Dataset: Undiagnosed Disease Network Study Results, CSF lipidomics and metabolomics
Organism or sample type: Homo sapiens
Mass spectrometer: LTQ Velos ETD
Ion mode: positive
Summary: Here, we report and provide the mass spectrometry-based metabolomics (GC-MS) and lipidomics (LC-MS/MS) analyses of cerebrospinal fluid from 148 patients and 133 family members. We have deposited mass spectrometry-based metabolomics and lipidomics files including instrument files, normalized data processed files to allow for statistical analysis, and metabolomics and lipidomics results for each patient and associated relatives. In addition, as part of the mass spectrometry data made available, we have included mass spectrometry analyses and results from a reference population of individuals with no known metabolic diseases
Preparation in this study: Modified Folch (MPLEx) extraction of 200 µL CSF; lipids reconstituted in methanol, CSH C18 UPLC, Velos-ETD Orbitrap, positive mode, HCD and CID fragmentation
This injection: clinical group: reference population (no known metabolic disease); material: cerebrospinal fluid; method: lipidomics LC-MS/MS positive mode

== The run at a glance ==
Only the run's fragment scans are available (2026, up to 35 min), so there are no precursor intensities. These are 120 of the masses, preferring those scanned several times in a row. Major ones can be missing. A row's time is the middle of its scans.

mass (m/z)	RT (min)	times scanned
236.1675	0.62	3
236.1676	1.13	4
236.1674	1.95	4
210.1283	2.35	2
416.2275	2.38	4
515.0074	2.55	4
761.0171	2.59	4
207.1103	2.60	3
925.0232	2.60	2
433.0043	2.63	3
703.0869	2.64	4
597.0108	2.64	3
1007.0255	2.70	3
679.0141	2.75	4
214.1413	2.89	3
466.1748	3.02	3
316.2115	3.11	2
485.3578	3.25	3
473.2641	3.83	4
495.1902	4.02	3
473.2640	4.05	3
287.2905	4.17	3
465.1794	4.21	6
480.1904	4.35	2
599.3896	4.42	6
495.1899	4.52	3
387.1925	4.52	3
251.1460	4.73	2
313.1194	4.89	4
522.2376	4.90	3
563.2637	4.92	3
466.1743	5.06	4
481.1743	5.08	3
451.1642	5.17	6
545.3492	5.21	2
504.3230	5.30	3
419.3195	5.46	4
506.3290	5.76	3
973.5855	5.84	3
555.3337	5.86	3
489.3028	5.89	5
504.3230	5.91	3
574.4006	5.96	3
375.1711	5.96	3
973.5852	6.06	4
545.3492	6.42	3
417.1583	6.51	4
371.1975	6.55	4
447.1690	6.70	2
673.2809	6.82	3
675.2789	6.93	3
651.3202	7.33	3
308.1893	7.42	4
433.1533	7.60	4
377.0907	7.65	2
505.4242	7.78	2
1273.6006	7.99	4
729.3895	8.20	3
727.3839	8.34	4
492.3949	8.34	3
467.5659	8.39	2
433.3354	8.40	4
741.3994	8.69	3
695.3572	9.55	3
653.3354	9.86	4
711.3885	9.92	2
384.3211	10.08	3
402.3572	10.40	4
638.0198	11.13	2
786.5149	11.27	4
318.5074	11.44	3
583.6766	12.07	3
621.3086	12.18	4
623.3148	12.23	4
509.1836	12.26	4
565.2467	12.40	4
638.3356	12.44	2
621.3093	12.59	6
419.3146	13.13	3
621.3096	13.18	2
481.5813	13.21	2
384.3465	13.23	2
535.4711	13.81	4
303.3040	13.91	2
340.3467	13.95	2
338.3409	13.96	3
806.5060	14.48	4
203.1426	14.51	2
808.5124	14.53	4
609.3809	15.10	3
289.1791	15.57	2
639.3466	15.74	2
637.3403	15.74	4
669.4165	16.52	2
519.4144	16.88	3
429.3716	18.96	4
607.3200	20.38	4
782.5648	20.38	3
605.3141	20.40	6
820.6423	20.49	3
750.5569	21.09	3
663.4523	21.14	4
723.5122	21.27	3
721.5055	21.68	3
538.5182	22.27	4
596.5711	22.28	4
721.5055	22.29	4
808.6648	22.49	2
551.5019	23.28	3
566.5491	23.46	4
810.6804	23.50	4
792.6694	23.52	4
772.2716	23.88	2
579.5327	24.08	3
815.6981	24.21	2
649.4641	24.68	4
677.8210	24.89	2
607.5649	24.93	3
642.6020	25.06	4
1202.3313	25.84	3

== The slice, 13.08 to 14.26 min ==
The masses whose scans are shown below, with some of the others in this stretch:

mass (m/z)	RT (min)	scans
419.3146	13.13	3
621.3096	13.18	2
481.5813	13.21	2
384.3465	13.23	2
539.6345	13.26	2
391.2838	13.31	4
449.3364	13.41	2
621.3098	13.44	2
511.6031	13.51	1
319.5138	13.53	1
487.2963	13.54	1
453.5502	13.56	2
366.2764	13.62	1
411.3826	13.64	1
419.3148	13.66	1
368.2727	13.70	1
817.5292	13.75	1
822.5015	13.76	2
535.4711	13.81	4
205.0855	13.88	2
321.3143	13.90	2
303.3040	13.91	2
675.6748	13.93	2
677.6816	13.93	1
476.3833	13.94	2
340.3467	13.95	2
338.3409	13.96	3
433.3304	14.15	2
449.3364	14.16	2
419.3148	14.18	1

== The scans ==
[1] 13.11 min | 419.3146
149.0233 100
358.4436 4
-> Ion C26H43O4+, likely [M+H]+ of C26H42O4; structure open. Likely class: Benzene and substituted derivatives.
Assigned peaks:
- 149.0233: C8H5O3+

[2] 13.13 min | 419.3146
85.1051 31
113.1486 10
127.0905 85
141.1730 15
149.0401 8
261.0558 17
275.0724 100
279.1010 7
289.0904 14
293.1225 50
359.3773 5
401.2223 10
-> Best ion formula, uncertain: C26H43O4+. This scan alone may not settle the call. Much of the strong signal is not assigned to this ion.

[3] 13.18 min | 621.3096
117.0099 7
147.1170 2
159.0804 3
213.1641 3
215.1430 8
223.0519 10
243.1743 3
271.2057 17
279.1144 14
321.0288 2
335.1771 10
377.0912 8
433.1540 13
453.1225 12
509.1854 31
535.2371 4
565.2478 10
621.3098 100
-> Ion C33H51O7P2+, likely [M+H]+ of C33H50O7P2; structure open. Likely class: Benzene and substituted derivatives.
Assigned peaks:
- 621.3098: C33H51O7P2+ (precursor)
- 565.2478: C29H43O7P2+
- 535.2371: C28H41O6P2+
- 509.1854: C25H35O7P2+
- 453.1225: C21H27O7P2+
- 433.1540: C19H31O7P2+
- 377.0912: C15H23O7P2+
- 271.2057: C19H27O+
- 243.1743: C17H23O+
- 215.1430: C15H19O+
- 213.1641: C16H21+
- 159.0804: C11H11O+
- 147.1170: C11H15+

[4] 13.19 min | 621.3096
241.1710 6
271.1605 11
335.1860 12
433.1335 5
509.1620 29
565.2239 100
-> The ion is C33H51O7P2+. This scan alone may not settle the call. Much of the strong signal is not assigned to this ion.

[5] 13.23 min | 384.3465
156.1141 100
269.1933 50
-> The ion is C23H46NO3+. This scan alone may not settle the call.

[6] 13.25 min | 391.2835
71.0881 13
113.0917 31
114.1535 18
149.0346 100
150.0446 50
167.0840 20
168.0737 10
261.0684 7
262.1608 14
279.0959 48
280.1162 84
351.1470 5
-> Best ion formula, uncertain: C24H39O4+. This scan alone may not settle the call. Much of the strong signal is not assigned to this ion.

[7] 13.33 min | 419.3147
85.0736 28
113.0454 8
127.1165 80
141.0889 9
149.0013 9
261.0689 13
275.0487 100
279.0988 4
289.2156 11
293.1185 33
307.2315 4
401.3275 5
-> The ion is C26H43O4+. This scan alone may not settle the call. Much of the strong signal is not assigned to this ion.

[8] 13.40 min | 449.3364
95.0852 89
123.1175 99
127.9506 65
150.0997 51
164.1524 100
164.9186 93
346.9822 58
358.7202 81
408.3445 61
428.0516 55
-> Best ion formula, uncertain: C26H45N2O4+. This scan alone may not settle the call.

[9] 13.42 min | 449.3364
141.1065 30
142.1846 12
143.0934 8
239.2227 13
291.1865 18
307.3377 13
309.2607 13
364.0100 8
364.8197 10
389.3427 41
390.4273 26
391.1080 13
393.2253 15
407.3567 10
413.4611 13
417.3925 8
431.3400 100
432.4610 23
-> Best ion formula, uncertain: C26H45N2O4+. This scan alone may not settle the call. Much of the strong signal is not assigned to this ion.

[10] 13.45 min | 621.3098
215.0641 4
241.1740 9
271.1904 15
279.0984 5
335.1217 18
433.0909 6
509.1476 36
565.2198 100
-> The ion is C33H51O7P2+. This scan alone may not settle the call. Much of the strong signal is not assigned to this ion.

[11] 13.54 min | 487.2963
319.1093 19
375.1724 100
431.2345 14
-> [M+H]+ of C29H43O4P; best candidate, uncertain: CC(C)(C)c1cc2c(c(C(C)(C)C)c1)OP(=O)(O)Oc1c(cc(C(C)(C)C)cc1C(C)(C)C)C2. Likely class: Organic phosphoric acids and derivatives.
Chance of each structure for C29H43O4P [M+H]+:
- CC(C)(C)c1cc2c(c(C(C)(C)C)c1)OP(=O)(O)Oc1c(cc(C(C)(C)C)cc1C(C)(C)C)C2, p=0.54
- CC(C)(C)c1ccc2c(C(C)(C)C)c1Cc1c(C(C)(C)C)ccc(c1C(C)(C)C)OP(=O)(O)O2, p=0.04
- COP1(=O)Oc2c(cc(C(C)(C)C)cc2C(C)(C)C)-c2cc(C(C)(C)C)cc(C(C)(C)C)c2O1, p=0.04
- CC(C)(C)c1cc2c(c(C(C)(C)C)c1)Cc1c(cc(C(C)(C)C)cc1C(C)(C)C)OP(=O)(O)O2, p=0.04
- not listed, p=0.34
Assigned peaks:
- 431.2345: C25H36O4P+
- 375.1724: C21H28O4P+
- 319.1093: C17H20O4P+

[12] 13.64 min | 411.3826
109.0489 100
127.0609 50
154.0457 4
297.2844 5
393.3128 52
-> Best ion formula, uncertain: C26H51O3+. This scan alone may not settle the call. Much of the strong signal is not assigned to this ion.

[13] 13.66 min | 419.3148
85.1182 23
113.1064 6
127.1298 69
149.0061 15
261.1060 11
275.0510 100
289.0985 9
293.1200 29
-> Best ion formula, uncertain: C26H43O4+. This scan alone may not settle the call. Much of the strong signal is not assigned to this ion.

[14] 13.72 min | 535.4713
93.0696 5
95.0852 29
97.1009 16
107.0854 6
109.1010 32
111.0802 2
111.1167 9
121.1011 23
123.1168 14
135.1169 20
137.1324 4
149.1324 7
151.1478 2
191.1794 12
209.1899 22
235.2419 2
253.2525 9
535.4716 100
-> Best ion formula, uncertain: C34H63O4+.
Assigned peaks:
- 535.4716: C34H63O4+ (precursor)
- 253.2525: C17H33O+
- 235.2419: C17H31+
- 209.1899: C14H25O+
- 191.1794: C14H23+
- 151.1478: C11H19+
- 149.1324: C11H17+
- 137.1324: C10H17+
- 135.1169: C10H15+
- 123.1168: C9H15+
- 121.1011: C9H13+
- 111.1167: C8H15+
- 111.0802: C7H11O+
- 109.1010: C8H13+
- 107.0854: C8H11+
- 97.1009: C7H13+
- 95.0852: C7H11+
- 93.0696: C7H9+

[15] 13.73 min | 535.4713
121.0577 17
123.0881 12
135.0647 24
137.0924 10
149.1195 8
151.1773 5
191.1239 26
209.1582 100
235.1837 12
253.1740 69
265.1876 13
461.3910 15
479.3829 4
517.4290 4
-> The ion is C34H63O4+. This scan alone may not settle the call.

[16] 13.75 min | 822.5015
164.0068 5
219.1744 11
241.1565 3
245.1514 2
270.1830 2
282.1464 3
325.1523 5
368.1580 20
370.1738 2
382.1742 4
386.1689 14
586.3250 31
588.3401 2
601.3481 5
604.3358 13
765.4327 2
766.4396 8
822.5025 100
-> Ion C48H69N3NaO7+, likely [M+Na]+ of C48H69N3O7; structure open.
Chance of each structure for C48H69N3O7 [M+Na]+:
- CC(C)(C)c1cc(Cn2c(=O)n(Cc3cc(C(C)(C)C)c(O)c(C(C)(C)C)c3)c(=O)n(Cc3cc(C(C)(C)C)c(O)c(C(C)(C)CO)c3)c2=O)cc(C(C)(C)C)c1O (in silico), p=0.07
- CC(C)(C)c1cc(Cn2c(=O)n(Cc3cc(C(C)(C)C)c(O)c(C(C)(C)C)c3)c(=O)n(C(O)c3cc(C(C)(C)C)c(O)c(C(C)(C)C)c3)c2=O)cc(C(C)(C)C)c1O (in silico), p=0.04
- CC(C)(C)c1cc(Cn2c(=O)n(Cc3cc(C(C)(C)C)c(O)c(C(C)(C)C)c3)c(=O)n(Cc3cc(C(C)(C)C)c(O)c(C(C)(C)C)c3O)c2=O)cc(C(C)(C)C)c1O (in silico), p=0.04
- not listed, p=0.85
Assigned peaks:
- 822.5025: C48H69N3NaO7+ (precursor)
- 766.4396: C44H61N3NaO7+
- 219.1744: C15H23O+
- 164.0068: C4H3N3NaO3+

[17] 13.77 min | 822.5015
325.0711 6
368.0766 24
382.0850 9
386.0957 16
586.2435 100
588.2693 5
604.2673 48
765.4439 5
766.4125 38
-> Best ion formula, uncertain: C48H69N3NaO7+. This scan alone may not settle the call. Much of the strong signal is not assigned to this ion.

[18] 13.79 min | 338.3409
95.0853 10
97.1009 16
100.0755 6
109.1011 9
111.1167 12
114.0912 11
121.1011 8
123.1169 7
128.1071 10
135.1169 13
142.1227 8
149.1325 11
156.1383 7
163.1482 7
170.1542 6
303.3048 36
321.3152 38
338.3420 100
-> Best ion formula, uncertain: C22H44NO+.
Assigned peaks:
- 338.3420: C22H44NO+ (precursor)
- 321.3152: C22H41O+
- 303.3048: C22H39+
- 170.1542: C10H20NO+
- 163.1482: C12H19+
- 156.1383: C9H18NO+
- 149.1325: C11H17+
- 142.1227: C8H16NO+
- 135.1169: C10H15+
- 128.1071: C7H14NO+
- 123.1169: C9H15+
- 121.1011: C9H13+
- 114.0912: C6H12NO+
- 111.1167: C8H15+
- 109.1011: C8H13+
- 100.0755: C5H10NO+
- 97.1009: C7H13+
- 95.0853: C7H11+

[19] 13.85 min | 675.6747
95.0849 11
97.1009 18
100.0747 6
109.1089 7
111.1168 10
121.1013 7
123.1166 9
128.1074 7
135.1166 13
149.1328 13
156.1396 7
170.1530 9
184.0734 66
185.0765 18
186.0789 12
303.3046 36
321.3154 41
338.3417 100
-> The ion at 338.3417 would be the monomer if this is a proton-bound dimer. Low-mass fragments fit 156.1396 C9H18NO+, 149.1328 C11H17+, 111.1168 C8H15+, 97.1009 C7H13+.

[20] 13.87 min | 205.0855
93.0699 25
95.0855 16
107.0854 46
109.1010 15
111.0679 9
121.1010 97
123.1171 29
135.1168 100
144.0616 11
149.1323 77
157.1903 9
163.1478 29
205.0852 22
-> The ion is C12H13O3+.

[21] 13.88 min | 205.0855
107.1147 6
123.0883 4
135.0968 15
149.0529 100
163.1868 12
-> The ion is C12H13O3+. This scan alone may not settle the call. Much of the strong signal is not assigned to this ion.

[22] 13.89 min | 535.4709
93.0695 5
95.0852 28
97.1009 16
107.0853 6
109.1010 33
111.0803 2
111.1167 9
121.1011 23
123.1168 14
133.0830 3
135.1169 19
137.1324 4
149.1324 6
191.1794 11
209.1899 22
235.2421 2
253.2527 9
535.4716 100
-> Best ion formula, uncertain: C34H63O4+.
Assigned peaks:
- 535.4716: C34H63O4+ (precursor)
- 253.2527: C17H33O+
- 235.2421: C17H31+
- 209.1899: C14H25O+
- 191.1794: C14H23+
- 149.1324: C11H17+
- 137.1324: C10H17+
- 135.1169: C10H15+
- 123.1168: C9H15+
- 121.1011: C9H13+
- 111.1167: C8H15+
- 111.0803: C7H11O+
- 109.1010: C8H13+
- 107.0853: C8H11+
- 97.1009: C7H13+
- 95.0852: C7H11+
- 93.0695: C7H9+

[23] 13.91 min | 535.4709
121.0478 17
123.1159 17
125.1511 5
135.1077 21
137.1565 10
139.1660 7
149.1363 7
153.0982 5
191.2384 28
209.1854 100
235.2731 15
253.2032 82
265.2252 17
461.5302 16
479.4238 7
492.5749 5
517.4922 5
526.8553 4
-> The ion is C34H63O4+. This scan alone may not settle the call.

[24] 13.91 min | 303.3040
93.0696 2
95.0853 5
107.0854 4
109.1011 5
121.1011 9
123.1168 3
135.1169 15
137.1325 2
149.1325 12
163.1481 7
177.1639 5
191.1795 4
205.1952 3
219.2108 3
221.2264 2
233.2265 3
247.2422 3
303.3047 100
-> Best ion formula, uncertain: C22H39+.
Assigned peaks:
- 303.3047: C22H39+ (precursor)
- 247.2422: C18H31+
- 233.2265: C17H29+
- 221.2264: C16H29+
- 219.2108: C16H27+
- 205.1952: C15H25+
- 191.1795: C14H23+
- 177.1639: C13H21+
- 163.1481: C12H19+
- 149.1325: C11H17+
- 137.1325: C10H17+
- 135.1169: C10H15+
- 123.1168: C9H15+
- 121.1011: C9H13+
- 109.1011: C8H13+
- 107.0854: C8H11+
- 95.0853: C7H11+
- 93.0696: C7H9+

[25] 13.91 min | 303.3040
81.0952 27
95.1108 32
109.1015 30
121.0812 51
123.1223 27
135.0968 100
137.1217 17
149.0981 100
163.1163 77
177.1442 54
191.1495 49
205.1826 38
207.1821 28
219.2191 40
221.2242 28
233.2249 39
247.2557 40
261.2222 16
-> Best ion formula, uncertain: C22H39+. This scan alone may not settle the call. Much of the strong signal is not assigned to this ion.

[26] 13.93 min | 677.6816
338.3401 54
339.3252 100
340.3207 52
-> Best ion formula, uncertain: C44H87N2O2+. The selected precursor is its M+2 isotope peak.

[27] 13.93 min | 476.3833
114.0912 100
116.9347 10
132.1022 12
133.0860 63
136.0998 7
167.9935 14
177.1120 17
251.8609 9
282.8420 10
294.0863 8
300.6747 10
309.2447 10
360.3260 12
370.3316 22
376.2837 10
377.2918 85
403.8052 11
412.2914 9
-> Candidate ion formulas, none certain: C28H50N3O3+ 0.14.

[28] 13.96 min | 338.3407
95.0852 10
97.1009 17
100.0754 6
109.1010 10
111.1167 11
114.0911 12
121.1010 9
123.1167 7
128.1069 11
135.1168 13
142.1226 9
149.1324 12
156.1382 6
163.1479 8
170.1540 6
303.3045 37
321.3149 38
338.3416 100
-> Best ion formula, uncertain: C22H44NO+.
Assigned peaks:
- 338.3416: C22H44NO+ (precursor)
- 321.3149: C22H41O+
- 303.3045: C22H39+
- 170.1540: C10H20NO+
- 163.1479: C12H19+
- 156.1382: C9H18NO+
- 149.1324: C11H17+
- 142.1226: C8H16NO+
- 135.1168: C10H15+
- 128.1069: C7H14NO+
- 123.1167: C9H15+
- 121.1010: C9H13+
- 114.0911: C6H12NO+
- 111.1167: C8H15+
- 109.1010: C8H13+
- 100.0754: C5H10NO+
- 97.1009: C7H13+
- 95.0852: C7H11+

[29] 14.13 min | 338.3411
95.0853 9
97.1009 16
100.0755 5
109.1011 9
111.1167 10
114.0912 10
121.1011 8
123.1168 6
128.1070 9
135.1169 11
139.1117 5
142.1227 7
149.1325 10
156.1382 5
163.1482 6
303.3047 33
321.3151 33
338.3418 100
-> A weak lead: FA 22:1 amide, C22H43NO, [M+H]+.
Assigned peaks:
- 338.3418: C22H44NO+ (precursor)
- 321.3151: C22H41O+
- 303.3047: C22H39+
- 163.1482: C12H19+
- 156.1382: C9H18NO+
- 149.1325: C11H17+
- 142.1227: C8H16NO+
- 139.1117: C9H15O+
- 135.1169: C10H15+
- 128.1070: C7H14NO+
- 123.1168: C9H15+
- 121.1011: C9H13+
- 114.0912: C6H12NO+
- 111.1167: C8H15+
- 109.1011: C8H13+
- 100.0755: C5H10NO+
- 97.1009: C7H13+
- 95.0853: C7H11+

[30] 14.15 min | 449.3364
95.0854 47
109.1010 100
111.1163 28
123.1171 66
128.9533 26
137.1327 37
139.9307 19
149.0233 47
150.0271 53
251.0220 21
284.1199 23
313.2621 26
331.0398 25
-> Best ion formula, uncertain: C26H45N2O4+. This scan alone may not settle the call.
Assigned peaks:
- 313.2621: C21H33N2+
- 149.0233: C8H5O3+
- 137.1327: C10H17+
- 123.1171: C9H15+
- 111.1163: C8H15+
- 109.1010: C8H13+
- 95.0854: C7H11+

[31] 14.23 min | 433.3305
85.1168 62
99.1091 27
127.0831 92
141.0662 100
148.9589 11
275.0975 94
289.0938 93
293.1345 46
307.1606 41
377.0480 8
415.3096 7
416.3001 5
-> Best ion formula, uncertain: C27H45O4+. This scan alone may not settle the call. Much of the strong signal is not assigned to this ion.

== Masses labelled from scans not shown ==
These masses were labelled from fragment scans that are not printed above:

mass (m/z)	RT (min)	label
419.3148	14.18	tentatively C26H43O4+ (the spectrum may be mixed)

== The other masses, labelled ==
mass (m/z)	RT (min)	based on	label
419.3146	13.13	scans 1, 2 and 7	probably C26H42O4 [M+H]+
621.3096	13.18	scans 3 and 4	probably C33H50O7P2 [M+H]+
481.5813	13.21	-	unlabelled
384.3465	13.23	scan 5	probably C23H46NO3+
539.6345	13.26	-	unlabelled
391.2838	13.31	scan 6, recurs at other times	tentatively C24H39O4+ (the spectrum may be mixed) (perhaps background, or a peak's tail)
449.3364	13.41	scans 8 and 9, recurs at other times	tentatively C26H45N2O4+ (perhaps background, or a peak's tail)
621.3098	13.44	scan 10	probably C33H51O7P2+ (the spectrum may be mixed)
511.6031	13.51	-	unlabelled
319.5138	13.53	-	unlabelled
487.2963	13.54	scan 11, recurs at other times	tentatively CC(C)(C)c1cc2c(c(C(C)(C)C)c1)OP(=O)(O)Oc1c(cc(C(C)(C)C)cc1C(C)(C)C)C2, C29H43O4P [M+H]+, usually a lab contaminant (perhaps background, or a peak's tail)
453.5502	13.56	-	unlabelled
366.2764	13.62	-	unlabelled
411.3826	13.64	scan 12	tentatively C26H51O3+ (the spectrum may be mixed)
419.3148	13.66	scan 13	tentatively C26H43O4+ (the spectrum may be mixed)
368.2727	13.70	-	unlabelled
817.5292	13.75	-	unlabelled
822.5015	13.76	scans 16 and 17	probably C48H69N3O7 [M+Na]+
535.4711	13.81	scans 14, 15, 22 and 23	tentatively C34H63O4+
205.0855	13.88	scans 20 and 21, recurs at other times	probably C12H13O3+ (perhaps background, or a peak's tail)
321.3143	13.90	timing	probably [M+H-NH3]+ of the molecule that gives 338.3409 (tentatively FA 22:1 amide), usually a lab contaminant
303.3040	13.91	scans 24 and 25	tentatively C22H39+
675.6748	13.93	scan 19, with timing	probably [2M+H]+ of the molecule that gives 338.3409 (tentatively FA 22:1 amide), usually a lab contaminant
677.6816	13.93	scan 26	perhaps an isotope peak of C44H87N2O2+
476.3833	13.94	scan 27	unlabelled
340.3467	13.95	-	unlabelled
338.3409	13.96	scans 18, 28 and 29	tentatively FA 22:1 amide, C22H43NO [M+H]+, usually a lab contaminant
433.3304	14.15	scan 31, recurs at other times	tentatively C27H45O4+ (the spectrum may be mixed) (perhaps background, or a peak's tail)
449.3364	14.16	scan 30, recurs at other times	tentatively C26H45N2O4+ (perhaps background, or a peak's tail)

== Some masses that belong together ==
- At 13.96 min, 3 masses probably come from one molecule, tentatively FA 22:1 amide (C22H43NO), usually a lab contaminant: 338.3409 [M+H]+, 675.6748 [2M+H]+ and 321.3143 [M+H-NH3]+.